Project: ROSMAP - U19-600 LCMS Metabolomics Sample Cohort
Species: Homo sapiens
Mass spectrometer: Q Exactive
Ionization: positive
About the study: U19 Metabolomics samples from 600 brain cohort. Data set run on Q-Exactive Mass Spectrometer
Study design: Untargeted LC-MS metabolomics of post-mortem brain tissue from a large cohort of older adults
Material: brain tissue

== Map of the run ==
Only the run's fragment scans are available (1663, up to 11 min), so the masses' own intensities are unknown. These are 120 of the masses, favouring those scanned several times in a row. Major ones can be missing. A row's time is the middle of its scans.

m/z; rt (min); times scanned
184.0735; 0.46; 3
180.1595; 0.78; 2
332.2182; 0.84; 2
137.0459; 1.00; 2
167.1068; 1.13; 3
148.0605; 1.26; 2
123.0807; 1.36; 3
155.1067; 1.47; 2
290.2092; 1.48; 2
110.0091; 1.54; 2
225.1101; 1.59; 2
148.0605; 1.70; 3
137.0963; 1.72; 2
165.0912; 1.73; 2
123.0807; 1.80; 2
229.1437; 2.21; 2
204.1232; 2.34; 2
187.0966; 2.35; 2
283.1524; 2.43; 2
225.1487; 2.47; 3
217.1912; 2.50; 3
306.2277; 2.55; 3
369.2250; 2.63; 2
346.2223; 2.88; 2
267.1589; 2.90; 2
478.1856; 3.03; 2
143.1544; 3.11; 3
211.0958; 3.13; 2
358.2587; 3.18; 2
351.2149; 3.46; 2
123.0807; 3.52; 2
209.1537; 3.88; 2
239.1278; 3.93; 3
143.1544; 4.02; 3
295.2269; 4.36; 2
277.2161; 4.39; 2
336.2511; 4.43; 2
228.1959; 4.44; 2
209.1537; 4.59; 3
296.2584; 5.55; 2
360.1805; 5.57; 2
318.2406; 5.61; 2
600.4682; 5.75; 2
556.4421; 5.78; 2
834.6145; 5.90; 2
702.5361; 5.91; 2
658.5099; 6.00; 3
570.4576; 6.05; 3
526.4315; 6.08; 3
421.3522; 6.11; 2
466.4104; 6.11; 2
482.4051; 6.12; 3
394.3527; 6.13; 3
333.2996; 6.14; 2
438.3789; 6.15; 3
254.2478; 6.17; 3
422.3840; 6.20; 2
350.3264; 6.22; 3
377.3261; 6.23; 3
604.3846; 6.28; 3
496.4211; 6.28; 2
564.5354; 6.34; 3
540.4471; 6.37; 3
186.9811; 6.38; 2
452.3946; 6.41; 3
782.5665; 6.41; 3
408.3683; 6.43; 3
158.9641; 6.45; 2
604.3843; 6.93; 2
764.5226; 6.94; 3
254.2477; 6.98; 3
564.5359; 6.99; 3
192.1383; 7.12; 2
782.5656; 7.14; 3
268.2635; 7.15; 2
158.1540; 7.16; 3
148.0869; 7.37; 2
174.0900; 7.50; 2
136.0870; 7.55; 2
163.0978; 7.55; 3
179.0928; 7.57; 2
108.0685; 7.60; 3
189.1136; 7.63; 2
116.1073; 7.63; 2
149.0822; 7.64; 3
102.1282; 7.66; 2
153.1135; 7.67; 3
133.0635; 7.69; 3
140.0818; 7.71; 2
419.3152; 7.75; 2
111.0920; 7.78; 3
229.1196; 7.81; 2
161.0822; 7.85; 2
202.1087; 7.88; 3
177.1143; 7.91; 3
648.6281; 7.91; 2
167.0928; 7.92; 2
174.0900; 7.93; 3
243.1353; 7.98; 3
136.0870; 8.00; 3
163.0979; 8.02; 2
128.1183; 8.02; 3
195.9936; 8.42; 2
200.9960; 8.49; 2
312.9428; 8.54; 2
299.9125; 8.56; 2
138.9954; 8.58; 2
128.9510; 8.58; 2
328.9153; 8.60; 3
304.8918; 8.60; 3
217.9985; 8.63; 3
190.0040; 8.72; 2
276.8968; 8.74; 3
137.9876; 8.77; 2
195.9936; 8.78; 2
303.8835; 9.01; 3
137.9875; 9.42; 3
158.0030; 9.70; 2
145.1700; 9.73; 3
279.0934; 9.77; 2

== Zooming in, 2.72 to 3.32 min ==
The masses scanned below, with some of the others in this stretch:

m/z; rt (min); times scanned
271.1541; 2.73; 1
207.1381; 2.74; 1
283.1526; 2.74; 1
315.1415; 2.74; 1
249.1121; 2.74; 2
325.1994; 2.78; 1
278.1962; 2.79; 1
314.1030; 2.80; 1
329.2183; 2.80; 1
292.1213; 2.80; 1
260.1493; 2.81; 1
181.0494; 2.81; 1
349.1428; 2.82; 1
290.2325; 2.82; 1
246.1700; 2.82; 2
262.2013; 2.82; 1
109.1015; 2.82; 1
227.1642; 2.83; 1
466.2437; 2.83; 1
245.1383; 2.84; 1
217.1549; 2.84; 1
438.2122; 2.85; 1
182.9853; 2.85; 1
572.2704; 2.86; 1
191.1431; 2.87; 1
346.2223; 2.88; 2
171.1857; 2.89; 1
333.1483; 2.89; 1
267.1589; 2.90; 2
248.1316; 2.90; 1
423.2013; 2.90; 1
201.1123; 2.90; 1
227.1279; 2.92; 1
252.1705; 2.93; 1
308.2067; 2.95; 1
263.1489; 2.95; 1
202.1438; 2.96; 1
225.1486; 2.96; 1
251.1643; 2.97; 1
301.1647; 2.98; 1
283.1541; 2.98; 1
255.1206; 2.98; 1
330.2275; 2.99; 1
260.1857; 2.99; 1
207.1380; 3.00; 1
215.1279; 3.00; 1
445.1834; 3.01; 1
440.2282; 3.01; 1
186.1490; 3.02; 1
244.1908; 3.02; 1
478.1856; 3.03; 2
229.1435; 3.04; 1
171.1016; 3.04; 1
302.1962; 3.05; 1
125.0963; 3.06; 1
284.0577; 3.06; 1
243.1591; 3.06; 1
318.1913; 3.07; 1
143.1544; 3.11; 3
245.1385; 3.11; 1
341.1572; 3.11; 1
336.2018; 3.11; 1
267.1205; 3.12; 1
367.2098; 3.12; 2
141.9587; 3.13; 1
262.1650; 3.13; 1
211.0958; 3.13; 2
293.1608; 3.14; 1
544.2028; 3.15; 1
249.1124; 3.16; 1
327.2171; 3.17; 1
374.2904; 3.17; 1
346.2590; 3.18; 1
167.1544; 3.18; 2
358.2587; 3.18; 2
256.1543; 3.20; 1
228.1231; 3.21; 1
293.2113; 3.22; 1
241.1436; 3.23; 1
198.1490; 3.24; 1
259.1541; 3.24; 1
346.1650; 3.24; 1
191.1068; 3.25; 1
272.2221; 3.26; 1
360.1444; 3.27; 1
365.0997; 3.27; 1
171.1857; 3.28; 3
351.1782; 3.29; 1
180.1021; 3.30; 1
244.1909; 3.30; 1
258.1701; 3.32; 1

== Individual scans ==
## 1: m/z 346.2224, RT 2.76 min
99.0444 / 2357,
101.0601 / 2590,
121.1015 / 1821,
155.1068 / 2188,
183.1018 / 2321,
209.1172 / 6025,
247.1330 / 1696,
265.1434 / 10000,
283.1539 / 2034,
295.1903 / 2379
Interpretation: Peaks explained: 265.1434 C15H21O4+, 101.0601 C5H9O2+. C17H32NO6+; most likely C17H28O6 as [M+NH4]+. No structure assigned.

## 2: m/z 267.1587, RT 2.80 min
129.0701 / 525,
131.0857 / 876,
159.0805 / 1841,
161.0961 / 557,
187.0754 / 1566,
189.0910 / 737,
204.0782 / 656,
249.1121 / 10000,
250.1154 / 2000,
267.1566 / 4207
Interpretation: The ion is C15H23O4+. This scan alone may not settle the call. Much of the strong signal is not assigned to this ion.

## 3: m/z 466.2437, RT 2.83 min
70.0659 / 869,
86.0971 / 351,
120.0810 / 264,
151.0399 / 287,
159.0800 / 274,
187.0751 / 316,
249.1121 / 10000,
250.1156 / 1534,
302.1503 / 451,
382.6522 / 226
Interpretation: Ion formula probably C24H36NO8+. This scan alone may not settle the call.

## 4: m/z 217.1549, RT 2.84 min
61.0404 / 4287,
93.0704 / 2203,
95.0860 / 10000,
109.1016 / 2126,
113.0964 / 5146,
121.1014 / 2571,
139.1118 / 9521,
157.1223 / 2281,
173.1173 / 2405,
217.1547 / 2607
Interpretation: C10H21N2O3+; most likely C10H20N2O3 as [M+H]+. No structure assigned. This scan alone may not settle the call.

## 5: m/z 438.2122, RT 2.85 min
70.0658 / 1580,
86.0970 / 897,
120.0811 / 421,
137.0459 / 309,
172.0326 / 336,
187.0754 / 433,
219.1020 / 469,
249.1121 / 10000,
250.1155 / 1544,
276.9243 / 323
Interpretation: Assigned product ions: 249.1121 C14H17O4+, 219.1020 C13H15O3+. [M+NH4]+ of C22H28O8, probably Lyoniresinol, COc1cc(C2c3c(cc(OC)c(O)c3OC)CC(CO)C2CO)cc(OC)c1O.
Chance of each structure for C22H28O8 [M+NH4]+:
- Lyoniresinol, COc1cc(C2c3c(cc(OC)c(O)c3OC)CC(CO)C2CO)cc(OC)c1O 0.76
- COc1cc(C2c3c(cc(OC)c(OC)c3O)CC(CO)C2CO)cc(OC)c1O 0.05
- other 0.19

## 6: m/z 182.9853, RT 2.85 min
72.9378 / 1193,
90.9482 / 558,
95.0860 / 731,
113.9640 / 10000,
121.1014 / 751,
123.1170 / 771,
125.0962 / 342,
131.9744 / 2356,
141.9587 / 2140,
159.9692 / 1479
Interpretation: Reads as inorganic or metal-containing ion.

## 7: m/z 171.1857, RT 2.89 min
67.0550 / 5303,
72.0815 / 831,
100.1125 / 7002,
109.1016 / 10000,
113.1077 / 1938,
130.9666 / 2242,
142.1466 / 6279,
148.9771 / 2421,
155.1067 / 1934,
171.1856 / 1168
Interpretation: Assigned product ions: 113.1077 C6H13N2+, 100.1125 C6H14N+, 72.0815 C4H10N+, 67.0550 C5H7+. C10H23N2+; most likely C10H22N2 as [M+H]+. No structure assigned.

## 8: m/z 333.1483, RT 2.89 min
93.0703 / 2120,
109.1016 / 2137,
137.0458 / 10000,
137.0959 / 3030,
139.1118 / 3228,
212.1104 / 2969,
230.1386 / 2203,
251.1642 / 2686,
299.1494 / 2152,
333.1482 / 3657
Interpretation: C14H25N2O5S+; most likely C14H24N2O5S as [M+H]+. No structure assigned. Class: Carboxylic acids and derivatives. This scan alone may not settle the call.
Chance of each structure for C14H24N2O5S [M+H]+:
- O=C(O)CCCCCCCC1NC(C(=O)NCC(=O)O)CS1 (in silico) 0.13
- other 0.87

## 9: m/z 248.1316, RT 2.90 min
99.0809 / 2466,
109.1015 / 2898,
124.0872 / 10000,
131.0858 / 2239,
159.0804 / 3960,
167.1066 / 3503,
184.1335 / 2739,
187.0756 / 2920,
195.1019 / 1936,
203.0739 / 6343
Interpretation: Precursor loses C2H7N to 203.0739. Ion formula probably C11H22NO3S+. The call may need more than this one scan.

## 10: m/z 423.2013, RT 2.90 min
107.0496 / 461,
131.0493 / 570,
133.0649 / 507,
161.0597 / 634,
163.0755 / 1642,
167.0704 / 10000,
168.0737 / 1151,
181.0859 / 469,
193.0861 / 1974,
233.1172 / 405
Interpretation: Assigned product ions: 193.0861 C11H13O3+, 167.0704 C9H11O3+, 163.0755 C10H11O2+. Tentatively 5,5'-Dimethoxysecoisolariciresinol, COc1cc(CC(CO)C(CO)Cc2cc(OC)c(O)c(OC)c2)cc(OC)c1O (C22H30O8, [M+H]+). Class: Dibenzylbutane lignans.
Chance of each structure for C22H30O8 [M+H]+:
- 5,5'-Dimethoxysecoisolariciresinol, COc1cc(CC(CO)C(CO)Cc2cc(OC)c(O)c(OC)c2)cc(OC)c1O 0.56
- COc1cc(CC(O)C(O)CC(O)CCc2cc(OC)c(O)c(OC)c2)ccc1O 0.04
- other 0.40

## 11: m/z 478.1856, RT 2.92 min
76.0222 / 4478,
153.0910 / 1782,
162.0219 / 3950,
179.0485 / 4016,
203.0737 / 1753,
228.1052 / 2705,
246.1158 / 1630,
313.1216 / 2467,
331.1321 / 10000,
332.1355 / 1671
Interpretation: Assigned ions: 179.0485 C5H11N2O3S+, 162.0219 C5H8NO3S+, 76.0222 C2H6NS+. C19H32N3O9S+; most likely C19H31N3O9S as [M+H]+. No structure assigned. Class: Carboxylic acids and derivatives.
Chance of each structure for C19H31N3O9S [M+H]+:
- CCCCCC(=O)C(CC(=O)O)SCC(NC(=O)CCC(N)C(=O)O)C(=O)NCC(=O)O (in silico) 0.05
- NC(CCC(=O)NC(CSC1CC(=O)OC1CCCCCO)C(=O)NCC(=O)O)C(=O)O (in silico) 0.04
- CCCCCC(=O)CC(SCC(NC(=O)CCC(N)C(=O)O)C(=O)NCC(=O)O)C(=O)O (in silico) 0.03
- other 0.88

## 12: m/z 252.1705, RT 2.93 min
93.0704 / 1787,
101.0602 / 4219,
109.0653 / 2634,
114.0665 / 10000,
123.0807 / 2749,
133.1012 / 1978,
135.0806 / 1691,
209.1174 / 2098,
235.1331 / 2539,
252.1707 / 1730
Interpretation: Fragments with one fitting formula: 133.1012 C10H13+, 123.0807 C8H11O+, 114.0665 C4H8N3O+, 109.0653 C7H9O+, 101.0602 C5H9O2+. Tentative formulas, best first: C13H22N3O2+ 0.44. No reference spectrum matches.

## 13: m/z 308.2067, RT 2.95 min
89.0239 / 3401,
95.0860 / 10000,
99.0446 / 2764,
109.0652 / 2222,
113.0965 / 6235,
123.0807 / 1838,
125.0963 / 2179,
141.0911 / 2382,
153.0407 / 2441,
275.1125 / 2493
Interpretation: Peaks explained: 153.0407 C4H9O6+, 141.0911 C8H13O2+, 113.0965 C7H13O+, 99.0446 C5H7O2+, 95.0860 C7H11+, 89.0239 C3H5O3+. C14H30NO6+; most likely C14H26O6 as [M+NH4]+. No structure assigned.

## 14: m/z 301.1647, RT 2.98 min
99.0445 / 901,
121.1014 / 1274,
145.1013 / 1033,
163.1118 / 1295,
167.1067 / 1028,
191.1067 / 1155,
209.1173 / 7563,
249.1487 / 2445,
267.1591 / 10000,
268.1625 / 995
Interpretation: Precursor loses C6H12O6 to 121.1014. Fragments: 209.1173 C12H17O3+, 163.1118 C11H15O+. The ion is C15H25O6+.

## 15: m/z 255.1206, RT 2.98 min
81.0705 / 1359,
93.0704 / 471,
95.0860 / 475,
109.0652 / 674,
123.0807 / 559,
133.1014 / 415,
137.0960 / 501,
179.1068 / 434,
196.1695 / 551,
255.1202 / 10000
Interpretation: C11H20NaO5+; most likely C11H20O5 as [M+Na]+. No structure assigned. This scan alone may not settle the call.

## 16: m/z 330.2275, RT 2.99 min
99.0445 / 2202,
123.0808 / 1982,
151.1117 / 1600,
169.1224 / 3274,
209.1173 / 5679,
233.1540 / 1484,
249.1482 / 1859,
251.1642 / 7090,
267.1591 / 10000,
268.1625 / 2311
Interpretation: Assigned ions: 267.1591 C15H23O4+, 251.1642 C15H23O3+. C17H32NO5+; most likely C17H28O5 as [M+NH4]+. No structure assigned.
Chance of each structure for C17H28O5 [M+NH4]+:
- Arteether, CCOC1OC2OC3(C)CCC4C(C)CCC(C1C)C24OO3 0.22
- other 0.78

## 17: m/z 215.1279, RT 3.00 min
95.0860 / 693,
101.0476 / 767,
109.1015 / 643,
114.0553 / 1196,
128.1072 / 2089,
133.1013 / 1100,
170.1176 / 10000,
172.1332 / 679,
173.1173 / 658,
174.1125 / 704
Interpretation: Assigned product ions: 173.1173 C9H17O3+, 133.1013 C10H13+, 95.0860 C7H11+. C11H19O4+; most likely C11H18O4 as [M+H]+. No structure assigned. Much of the strong signal is not assigned to this ion.

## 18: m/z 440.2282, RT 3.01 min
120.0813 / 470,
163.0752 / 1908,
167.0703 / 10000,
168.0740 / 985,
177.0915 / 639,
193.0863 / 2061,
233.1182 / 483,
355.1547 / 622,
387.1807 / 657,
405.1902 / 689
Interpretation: Assigned ions: 387.1807 C22H27O6+, 355.1547 C21H23O5+, 193.0863 C11H13O3+, 177.0915 C11H13O2+, 167.0703 C9H11O3+, 163.0752 C10H11O2+. Tentatively 5,5'-Dimethoxysecoisolariciresinol, COc1cc(CC(CO)C(CO)Cc2cc(OC)c(O)c(OC)c2)cc(OC)c1O (C22H30O8, [M+NH4]+). Class: Dibenzylbutane lignans.
Chance of each structure for C22H30O8 [M+NH4]+:
- 5,5'-Dimethoxysecoisolariciresinol, COc1cc(CC(CO)C(CO)Cc2cc(OC)c(O)c(OC)c2)cc(OC)c1O 0.51
- other 0.49

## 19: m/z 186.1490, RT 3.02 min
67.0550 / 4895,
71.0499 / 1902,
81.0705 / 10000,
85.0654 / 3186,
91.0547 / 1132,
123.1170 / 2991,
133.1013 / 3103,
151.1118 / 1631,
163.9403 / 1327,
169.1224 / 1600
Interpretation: Precursor loses NH3 to 169.1224, H2O + NH3 to 151.1118. Fragment formulas: 133.1013 C10H13+, 123.1170 C9H15+, 85.0654 C5H9O+, 81.0705 C6H9+, 71.0499 C4H7O+, 67.0550 C5H7+. C10H20NO2+; most likely C10H16O2 as [M+NH4]+. No structure assigned.

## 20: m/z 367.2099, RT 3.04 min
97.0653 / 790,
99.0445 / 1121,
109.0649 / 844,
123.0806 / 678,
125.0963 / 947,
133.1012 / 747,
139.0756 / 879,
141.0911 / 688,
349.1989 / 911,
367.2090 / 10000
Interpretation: Ion formula probably C18H32NaO6+. This scan alone may not settle the call.

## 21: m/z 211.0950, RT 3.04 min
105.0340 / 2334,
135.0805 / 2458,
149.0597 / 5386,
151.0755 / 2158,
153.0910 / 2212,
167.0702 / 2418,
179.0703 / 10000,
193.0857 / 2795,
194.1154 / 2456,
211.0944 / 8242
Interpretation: Precursor loses H2O to 193.0857, CH4O to 179.0703. Fragments with one fitting formula: 135.0805 C9H11O+. Formula: undetermined. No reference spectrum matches.

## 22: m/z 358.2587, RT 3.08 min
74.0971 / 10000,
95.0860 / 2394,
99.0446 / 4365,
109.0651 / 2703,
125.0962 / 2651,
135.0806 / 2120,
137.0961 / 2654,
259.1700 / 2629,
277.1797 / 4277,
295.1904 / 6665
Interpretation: Peaks explained: 295.1904 C17H27O4+, 277.1797 C17H25O3+, 137.0961 C9H13O+, 125.0962 C8H13O+, 109.0651 C7H9O+, 99.0446 C5H7O2+. Ion formula probably C19H36NO5+.

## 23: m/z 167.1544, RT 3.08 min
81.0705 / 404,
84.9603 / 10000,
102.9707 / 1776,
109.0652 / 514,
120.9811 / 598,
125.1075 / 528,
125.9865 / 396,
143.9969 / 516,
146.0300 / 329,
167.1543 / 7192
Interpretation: Ion formula probably C10H19N2+. The call may need more than this one scan. Much of the strong signal is not assigned to this ion.

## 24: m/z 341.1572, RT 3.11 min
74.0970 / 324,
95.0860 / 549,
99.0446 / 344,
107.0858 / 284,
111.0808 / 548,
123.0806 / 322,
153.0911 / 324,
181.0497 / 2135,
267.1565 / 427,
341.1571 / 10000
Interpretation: Precursor loses C2H2O3 to 267.1565. Ion formula probably C15H26NaO7+. This ion alone may not settle the call.

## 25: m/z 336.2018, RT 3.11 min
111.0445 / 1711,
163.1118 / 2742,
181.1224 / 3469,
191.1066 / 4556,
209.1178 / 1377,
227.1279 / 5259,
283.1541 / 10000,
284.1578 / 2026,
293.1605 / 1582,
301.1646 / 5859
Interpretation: Precursor loses H2O + NH3 to 301.1646. Assigned ions: 301.1646 C15H25O6+, 283.1541 C15H23O5+. A weak lead: MG 12:2;O3, C15H26O7, [M+NH4]+.

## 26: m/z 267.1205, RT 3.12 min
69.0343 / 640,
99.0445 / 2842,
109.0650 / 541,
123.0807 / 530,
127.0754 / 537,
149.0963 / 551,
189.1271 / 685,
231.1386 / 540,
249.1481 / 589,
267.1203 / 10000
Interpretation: Fragment formulas: 149.0963 C10H13O+, 109.0650 C7H9O+, 99.0445 C5H7O2+, 69.0343 C4H5O+. Ion formula probably C12H20NaO5+.

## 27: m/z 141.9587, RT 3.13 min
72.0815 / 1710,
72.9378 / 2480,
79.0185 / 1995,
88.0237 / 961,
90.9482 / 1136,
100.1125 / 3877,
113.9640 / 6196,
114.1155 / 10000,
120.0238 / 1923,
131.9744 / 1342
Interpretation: Probably not a sample metabolite as such: iron adduct ion, FeC3H4NO2+. This scan alone may not settle the call.

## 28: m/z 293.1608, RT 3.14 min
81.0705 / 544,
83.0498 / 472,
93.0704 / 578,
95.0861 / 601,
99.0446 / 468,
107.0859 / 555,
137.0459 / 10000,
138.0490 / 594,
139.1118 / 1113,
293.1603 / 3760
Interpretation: Ion formula probably C14H21N4O3+. The call may need more than this one scan.

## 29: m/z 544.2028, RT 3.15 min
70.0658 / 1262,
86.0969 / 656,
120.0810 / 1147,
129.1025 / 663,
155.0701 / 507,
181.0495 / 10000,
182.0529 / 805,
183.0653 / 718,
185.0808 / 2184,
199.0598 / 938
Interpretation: Fragment formulas: 199.0598 C9H11O5+, 185.0808 C9H13O4+, 183.0653 C9H11O4+, 181.0495 C9H9O4+. [M+NH4]+ of C24H30O13; a weak lead is COc1cc(C(=O)OCC2OC(Oc3cc(OC)c(OC)c(OC)c3)C(O)C(O)C2O)cc(OC)c1O or something close to it. Class: Tannins.
Chance of each structure for C24H30O13 [M+NH4]+:
- COc1cc(C(=O)OCC2OC(Oc3cc(OC)c(OC)c(OC)c3)C(O)C(O)C2O)cc(OC)c1O 0.38
- other 0.62

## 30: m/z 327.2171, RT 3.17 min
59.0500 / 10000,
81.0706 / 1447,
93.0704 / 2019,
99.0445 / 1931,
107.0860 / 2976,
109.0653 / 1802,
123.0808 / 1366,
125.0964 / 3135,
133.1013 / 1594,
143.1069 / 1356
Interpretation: C18H31O5+; most likely C18H30O5 as [M+H]+. No structure assigned.

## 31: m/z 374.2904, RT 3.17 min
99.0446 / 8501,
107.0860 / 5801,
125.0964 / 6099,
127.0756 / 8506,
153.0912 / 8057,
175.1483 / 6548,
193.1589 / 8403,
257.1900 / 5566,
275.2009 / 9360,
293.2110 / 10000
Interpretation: Ion formula probably C20H40NO5+. This scan alone may not settle the call.

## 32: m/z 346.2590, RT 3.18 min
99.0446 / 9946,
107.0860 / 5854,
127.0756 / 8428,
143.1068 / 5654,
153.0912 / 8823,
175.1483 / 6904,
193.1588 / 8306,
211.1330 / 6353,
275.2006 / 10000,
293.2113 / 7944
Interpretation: Fragment formulas: 275.2006 C18H27O2+, 153.0912 C9H13O2+, 127.0756 C7H11O2+, 99.0446 C5H7O2+. C18H36NO5+; most likely C18H32O5 as [M+NH4]+. No structure assigned.

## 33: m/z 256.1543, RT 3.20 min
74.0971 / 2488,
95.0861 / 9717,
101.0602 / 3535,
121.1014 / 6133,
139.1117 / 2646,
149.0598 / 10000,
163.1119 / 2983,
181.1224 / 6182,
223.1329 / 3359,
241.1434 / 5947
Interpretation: Precursor loses C2H5NO2 to 181.1224. Fragment formulas: 181.1224 C11H17O2+, 163.1119 C11H15O+, 139.1117 C9H15O+, 121.1014 C9H13+, 101.0602 C5H9O2+, 95.0861 C7H11+. Ion formula probably C13H22NO4+. Class: Benzene and substituted derivatives.

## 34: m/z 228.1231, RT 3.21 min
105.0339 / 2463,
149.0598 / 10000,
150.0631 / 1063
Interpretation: Fragment formulas: 149.0598 C9H9O2+, 105.0339 C7H5O+. [M+NH4]+ of C11H14O4, probably 2-(2-Hydroxyethoxy)ethyl benzoate, O=C(OCCOCCO)c1ccccc1. Class: Benzene and substituted derivatives.
Chance of each structure for C11H14O4 [M+NH4]+:
- 2-(2-Hydroxyethoxy)ethyl benzoate, O=C(OCCOCCO)c1ccccc1 0.82
- other 0.18

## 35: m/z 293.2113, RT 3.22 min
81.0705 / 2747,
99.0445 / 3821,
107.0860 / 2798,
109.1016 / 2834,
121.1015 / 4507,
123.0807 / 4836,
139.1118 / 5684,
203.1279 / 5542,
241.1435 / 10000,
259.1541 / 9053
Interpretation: Elutes with scan 32, and the two masses fit one molecule, C18H32O5, as [M+NH4]+ there and [M+H-2H2O]+ here. The ion is then C18H29O3+.

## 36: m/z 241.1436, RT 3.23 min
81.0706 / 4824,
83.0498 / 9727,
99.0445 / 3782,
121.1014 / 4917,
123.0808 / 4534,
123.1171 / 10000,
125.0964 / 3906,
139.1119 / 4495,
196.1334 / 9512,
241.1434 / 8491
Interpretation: Assigned product ions: 123.1171 C9H15+, 83.0498 C5H7O+. Ion formula probably C13H21O4+.
Chance of each structure for C13H20O4 [M+H]+:
- bis(prop-2-enyl) heptanedioate, C=CCOC(=O)CCCCCC(=O)OCC=C 0.04
- C#CCOC(=O)CCCCCCCCC(=O)O (in silico) 0.03
- 9-acetyloxynona-2,7-dienyl acetate, CC(=O)OCC=CCCCC=CCOC(C)=O 0.03
- other 0.90

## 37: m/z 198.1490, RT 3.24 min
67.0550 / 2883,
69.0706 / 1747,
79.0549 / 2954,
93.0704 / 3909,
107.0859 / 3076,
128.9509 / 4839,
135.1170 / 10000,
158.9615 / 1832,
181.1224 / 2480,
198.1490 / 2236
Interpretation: Precursor loses NH3 to 181.1224, C3H9NO2 to 107.0859. Assigned ions: 135.1170 C10H15+, 107.0859 C8H11+, 93.0704 C7H9+, 79.0549 C6H7+. Ion formula probably C11H20NO2+.

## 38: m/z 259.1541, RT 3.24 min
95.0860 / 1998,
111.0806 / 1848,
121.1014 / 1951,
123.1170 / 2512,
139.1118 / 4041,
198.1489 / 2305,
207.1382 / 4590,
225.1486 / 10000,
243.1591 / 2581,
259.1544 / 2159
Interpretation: The ion is C13H23O5+. This ion alone may not settle the call.

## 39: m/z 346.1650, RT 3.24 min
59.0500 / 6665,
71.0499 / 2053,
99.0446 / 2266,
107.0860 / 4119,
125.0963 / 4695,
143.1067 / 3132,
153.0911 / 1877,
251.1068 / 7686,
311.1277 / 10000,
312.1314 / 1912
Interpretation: Precursor loses H2O + NH3 to 311.1277. Ion formula probably C19H24NO5+.

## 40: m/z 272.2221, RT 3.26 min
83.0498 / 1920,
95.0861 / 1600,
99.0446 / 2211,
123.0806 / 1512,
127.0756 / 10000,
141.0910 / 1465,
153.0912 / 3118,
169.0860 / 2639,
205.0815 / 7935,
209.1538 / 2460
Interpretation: Peaks explained: 209.1538 C13H21O2+, 127.0756 C7H11O2+, 99.0446 C5H7O2+, 83.0498 C5H7O+. Ion formula probably C15H30NO3+.

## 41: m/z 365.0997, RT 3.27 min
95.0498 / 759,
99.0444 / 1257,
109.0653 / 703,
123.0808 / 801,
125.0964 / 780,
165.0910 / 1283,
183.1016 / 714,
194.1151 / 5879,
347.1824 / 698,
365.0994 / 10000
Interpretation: Fragment formulas: 165.0910 C10H13O2+, 125.0964 C8H13O+, 123.0808 C8H11O+, 109.0653 C7H9O+, 99.0444 C5H7O2+, 95.0498 C6H7O+. Ion formula probably C19H18NaO6+.

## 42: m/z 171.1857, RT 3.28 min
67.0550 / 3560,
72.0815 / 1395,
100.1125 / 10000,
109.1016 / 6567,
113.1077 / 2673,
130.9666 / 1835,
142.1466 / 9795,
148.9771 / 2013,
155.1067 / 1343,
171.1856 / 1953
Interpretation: Assigned ions: 113.1077 C6H13N2+, 100.1125 C6H14N+, 72.0815 C4H10N+, 67.0550 C5H7+. C10H23N2+; most likely C10H22N2 as [M+H]+. No structure assigned.

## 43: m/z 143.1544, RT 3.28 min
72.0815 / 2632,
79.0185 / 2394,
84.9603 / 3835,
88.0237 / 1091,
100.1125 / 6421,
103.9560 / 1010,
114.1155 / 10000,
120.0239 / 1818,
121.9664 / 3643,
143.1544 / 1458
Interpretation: Peaks explained: 100.1125 C6H14N+, 72.0815 C4H10N+. C8H19N2+; most likely C8H18N2 as [M+H]+. No structure assigned.

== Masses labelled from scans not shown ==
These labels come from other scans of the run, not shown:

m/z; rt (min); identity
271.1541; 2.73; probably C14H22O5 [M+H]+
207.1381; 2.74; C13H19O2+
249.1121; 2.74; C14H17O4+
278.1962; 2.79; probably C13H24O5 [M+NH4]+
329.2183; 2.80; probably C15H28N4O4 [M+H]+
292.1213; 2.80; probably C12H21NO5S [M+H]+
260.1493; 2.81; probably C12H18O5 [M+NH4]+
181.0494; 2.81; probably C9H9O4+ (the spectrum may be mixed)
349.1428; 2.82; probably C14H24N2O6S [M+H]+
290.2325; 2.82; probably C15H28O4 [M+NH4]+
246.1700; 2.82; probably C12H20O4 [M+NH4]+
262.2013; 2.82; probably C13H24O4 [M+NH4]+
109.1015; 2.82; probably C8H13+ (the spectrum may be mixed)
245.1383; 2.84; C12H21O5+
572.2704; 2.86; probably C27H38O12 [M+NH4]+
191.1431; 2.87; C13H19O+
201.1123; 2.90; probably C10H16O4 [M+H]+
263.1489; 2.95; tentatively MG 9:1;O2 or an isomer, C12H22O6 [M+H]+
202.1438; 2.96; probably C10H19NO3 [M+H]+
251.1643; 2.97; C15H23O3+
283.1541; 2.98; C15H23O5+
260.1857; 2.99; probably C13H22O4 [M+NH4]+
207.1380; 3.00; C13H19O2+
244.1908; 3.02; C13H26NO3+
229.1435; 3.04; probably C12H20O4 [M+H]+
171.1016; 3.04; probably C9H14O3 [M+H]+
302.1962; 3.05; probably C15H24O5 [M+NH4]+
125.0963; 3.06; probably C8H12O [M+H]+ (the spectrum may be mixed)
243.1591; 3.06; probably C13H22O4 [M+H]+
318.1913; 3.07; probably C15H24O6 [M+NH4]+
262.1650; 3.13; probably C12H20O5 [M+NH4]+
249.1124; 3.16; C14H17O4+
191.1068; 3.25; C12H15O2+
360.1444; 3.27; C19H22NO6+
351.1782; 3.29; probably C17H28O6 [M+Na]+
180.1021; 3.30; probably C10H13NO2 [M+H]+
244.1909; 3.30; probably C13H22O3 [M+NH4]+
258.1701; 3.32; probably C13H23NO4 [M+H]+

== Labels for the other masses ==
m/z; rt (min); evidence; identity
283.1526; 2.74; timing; probably [M+Na]+ of the molecule that gives 278.1962 (C13H24O5)
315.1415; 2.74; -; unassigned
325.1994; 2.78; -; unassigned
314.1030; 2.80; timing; probably [M+Na]+ of the molecule that gives 292.1213 (C12H21NO5S)
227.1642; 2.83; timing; probably [M+H-H2O]+ of the molecule that gives 262.2013 (C13H24O4)
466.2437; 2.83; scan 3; tentatively C24H36NO8+
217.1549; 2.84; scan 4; probably C10H20N2O3 [M+H]+
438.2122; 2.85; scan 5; likely Lyoniresinol, C22H28O8 [M+NH4]+
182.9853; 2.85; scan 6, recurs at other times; probably an inorganic or metal-containing ion (perhaps background, or a peak's tail)
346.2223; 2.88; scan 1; probably C17H28O6 [M+NH4]+
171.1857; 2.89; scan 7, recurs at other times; probably C10H22N2 [M+H]+ (perhaps background, or a peak's tail)
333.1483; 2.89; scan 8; probably C14H24N2O5S [M+H]+
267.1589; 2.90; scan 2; probably C15H23O4+ (the spectrum may be mixed)
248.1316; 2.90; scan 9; tentatively C11H22NO3S+
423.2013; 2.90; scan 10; tentatively 5,5'-Dimethoxysecoisolariciresinol, C22H30O8 [M+H]+
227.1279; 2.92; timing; probably [M+H-2H2O]+ of the molecule that gives 263.1489 (tentatively MG 9:1;O2 or an isomer)
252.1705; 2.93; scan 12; unassigned
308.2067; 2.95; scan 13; probably C14H26O6 [M+NH4]+
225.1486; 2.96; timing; probably [M+H-H2O]+ of the molecule that gives 260.1857 (C13H22O4)
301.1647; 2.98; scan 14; C15H25O6+
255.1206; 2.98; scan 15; probably C11H20O5 [M+Na]+
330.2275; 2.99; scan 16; probably C17H28O5 [M+NH4]+
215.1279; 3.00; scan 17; probably C11H18O4 [M+H]+ (the spectrum may be mixed)
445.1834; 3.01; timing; probably [M+Na]+ of the molecule that gives 440.2282 (tentatively 5,5'-Dimethoxysecoisolariciresinol)
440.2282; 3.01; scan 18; tentatively 5,5'-Dimethoxysecoisolariciresinol, C22H30O8 [M+NH4]+
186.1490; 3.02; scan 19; probably C10H16O2 [M+NH4]+
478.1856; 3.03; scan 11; probably C19H31N3O9S [M+H]+
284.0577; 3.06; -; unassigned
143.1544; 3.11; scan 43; probably C8H18N2 [M+H]+
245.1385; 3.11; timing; probably [M+H]+ of the molecule that gives 262.1650 (C12H20O5)
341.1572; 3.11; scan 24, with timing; probably [M+Na]+ of the molecule that gives 336.2018 (tentatively MG 12:2;O3)
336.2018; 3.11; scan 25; tentatively MG 12:2;O3, C15H26O7 [M+NH4]+
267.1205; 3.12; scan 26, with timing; probably [M+Na]+ of the molecule that gives 262.1650 (C12H20O5)
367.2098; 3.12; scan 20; tentatively C18H32NaO6+
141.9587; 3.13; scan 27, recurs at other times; probably an iron adduct ion (perhaps background, or a peak's tail)
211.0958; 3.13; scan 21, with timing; probably [M+H]+ of the molecule that gives 228.1231 (likely 2-(2-Hydroxyethoxy)ethyl benzoate), usually a lab contaminant
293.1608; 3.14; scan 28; tentatively C14H21N4O3+
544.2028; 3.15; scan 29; tentatively COc1cc(C(=O)OCC2OC(Oc3cc(OC)c(OC)c(OC)c3)C(O)C(O)C2O)cc(OC)c1O or an isomer, C24H30O13 [M+NH4]+
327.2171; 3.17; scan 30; probably C18H30O5 [M+H]+
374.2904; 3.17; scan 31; tentatively C20H40NO5+
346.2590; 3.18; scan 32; probably C18H32O5 [M+NH4]+
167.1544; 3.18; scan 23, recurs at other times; tentatively C10H19N2+ (the spectrum may be mixed) (perhaps background, or a peak's tail)
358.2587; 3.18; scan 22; tentatively C19H36NO5+
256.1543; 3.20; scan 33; tentatively C13H22NO4+
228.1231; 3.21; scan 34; likely 2-(2-Hydroxyethoxy)ethyl benzoate, C11H14O4 [M+NH4]+, usually a lab contaminant
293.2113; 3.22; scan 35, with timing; probably [M+H-2H2O]+ of the molecule that gives 346.2590 (C18H32O5)
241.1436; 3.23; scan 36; tentatively C13H21O4+
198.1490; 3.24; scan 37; tentatively C11H20NO2+
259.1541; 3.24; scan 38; probably C13H23O5+
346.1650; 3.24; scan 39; tentatively C19H24NO5+
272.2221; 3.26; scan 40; tentatively C15H30NO3+
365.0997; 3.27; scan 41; tentatively C19H18NaO6+
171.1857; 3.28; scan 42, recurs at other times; probably C10H22N2 [M+H]+ (perhaps background, or a peak's tail)

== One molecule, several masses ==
- At 2.79 min, 2 masses probably come from one molecule, C13H24O5: 278.1962 [M+NH4]+ and 283.1526 [M+Na]+.
- At 2.80 min, 2 masses probably come from one molecule, C12H21NO5S: 292.1213 [M+H]+ and 314.1030 [M+Na]+.
- At 2.82 min, 2 masses probably come from one molecule, C13H24O4: 262.2013 [M+NH4]+ and 227.1642 [M+H-H2O]+.
- At 2.95 min, 2 masses probably come from one molecule, tentatively MG 9:1;O2 or an isomer (C12H22O6): 263.1489 [M+H]+ and 227.1279 [M+H-2H2O]+.
- At 2.99 min, 2 masses probably come from one molecule, C13H22O4: 260.1857 [M+NH4]+ and 225.1486 [M+H-H2O]+.
- At 3.01 min, 2 masses probably come from one molecule, tentatively 5,5'-Dimethoxysecoisolariciresinol (C22H30O8): 440.2282 [M+NH4]+ and 445.1834 [M+Na]+.
- At 3.11 min, 2 masses probably come from one molecule, tentatively MG 12:2;O3 (C15H26O7): 336.2018 [M+NH4]+ and 341.1572 [M+Na]+.
- At 3.13 min, 3 masses probably come from one molecule, C12H20O5: 262.1650 [M+NH4]+, 245.1385 [M+H]+ and 267.1205 [M+Na]+.
- At 3.18 min, 2 masses probably come from one molecule, C18H32O5: 346.2590 [M+NH4]+ and 293.2113 [M+H-2H2O]+.
- At 3.21 min, 2 masses probably come from one molecule, likely 2-(2-Hydroxyethoxy)ethyl benzoate (C11H14O4), usually a lab contaminant: 228.1231 [M+NH4]+ and 211.0958 [M+H]+.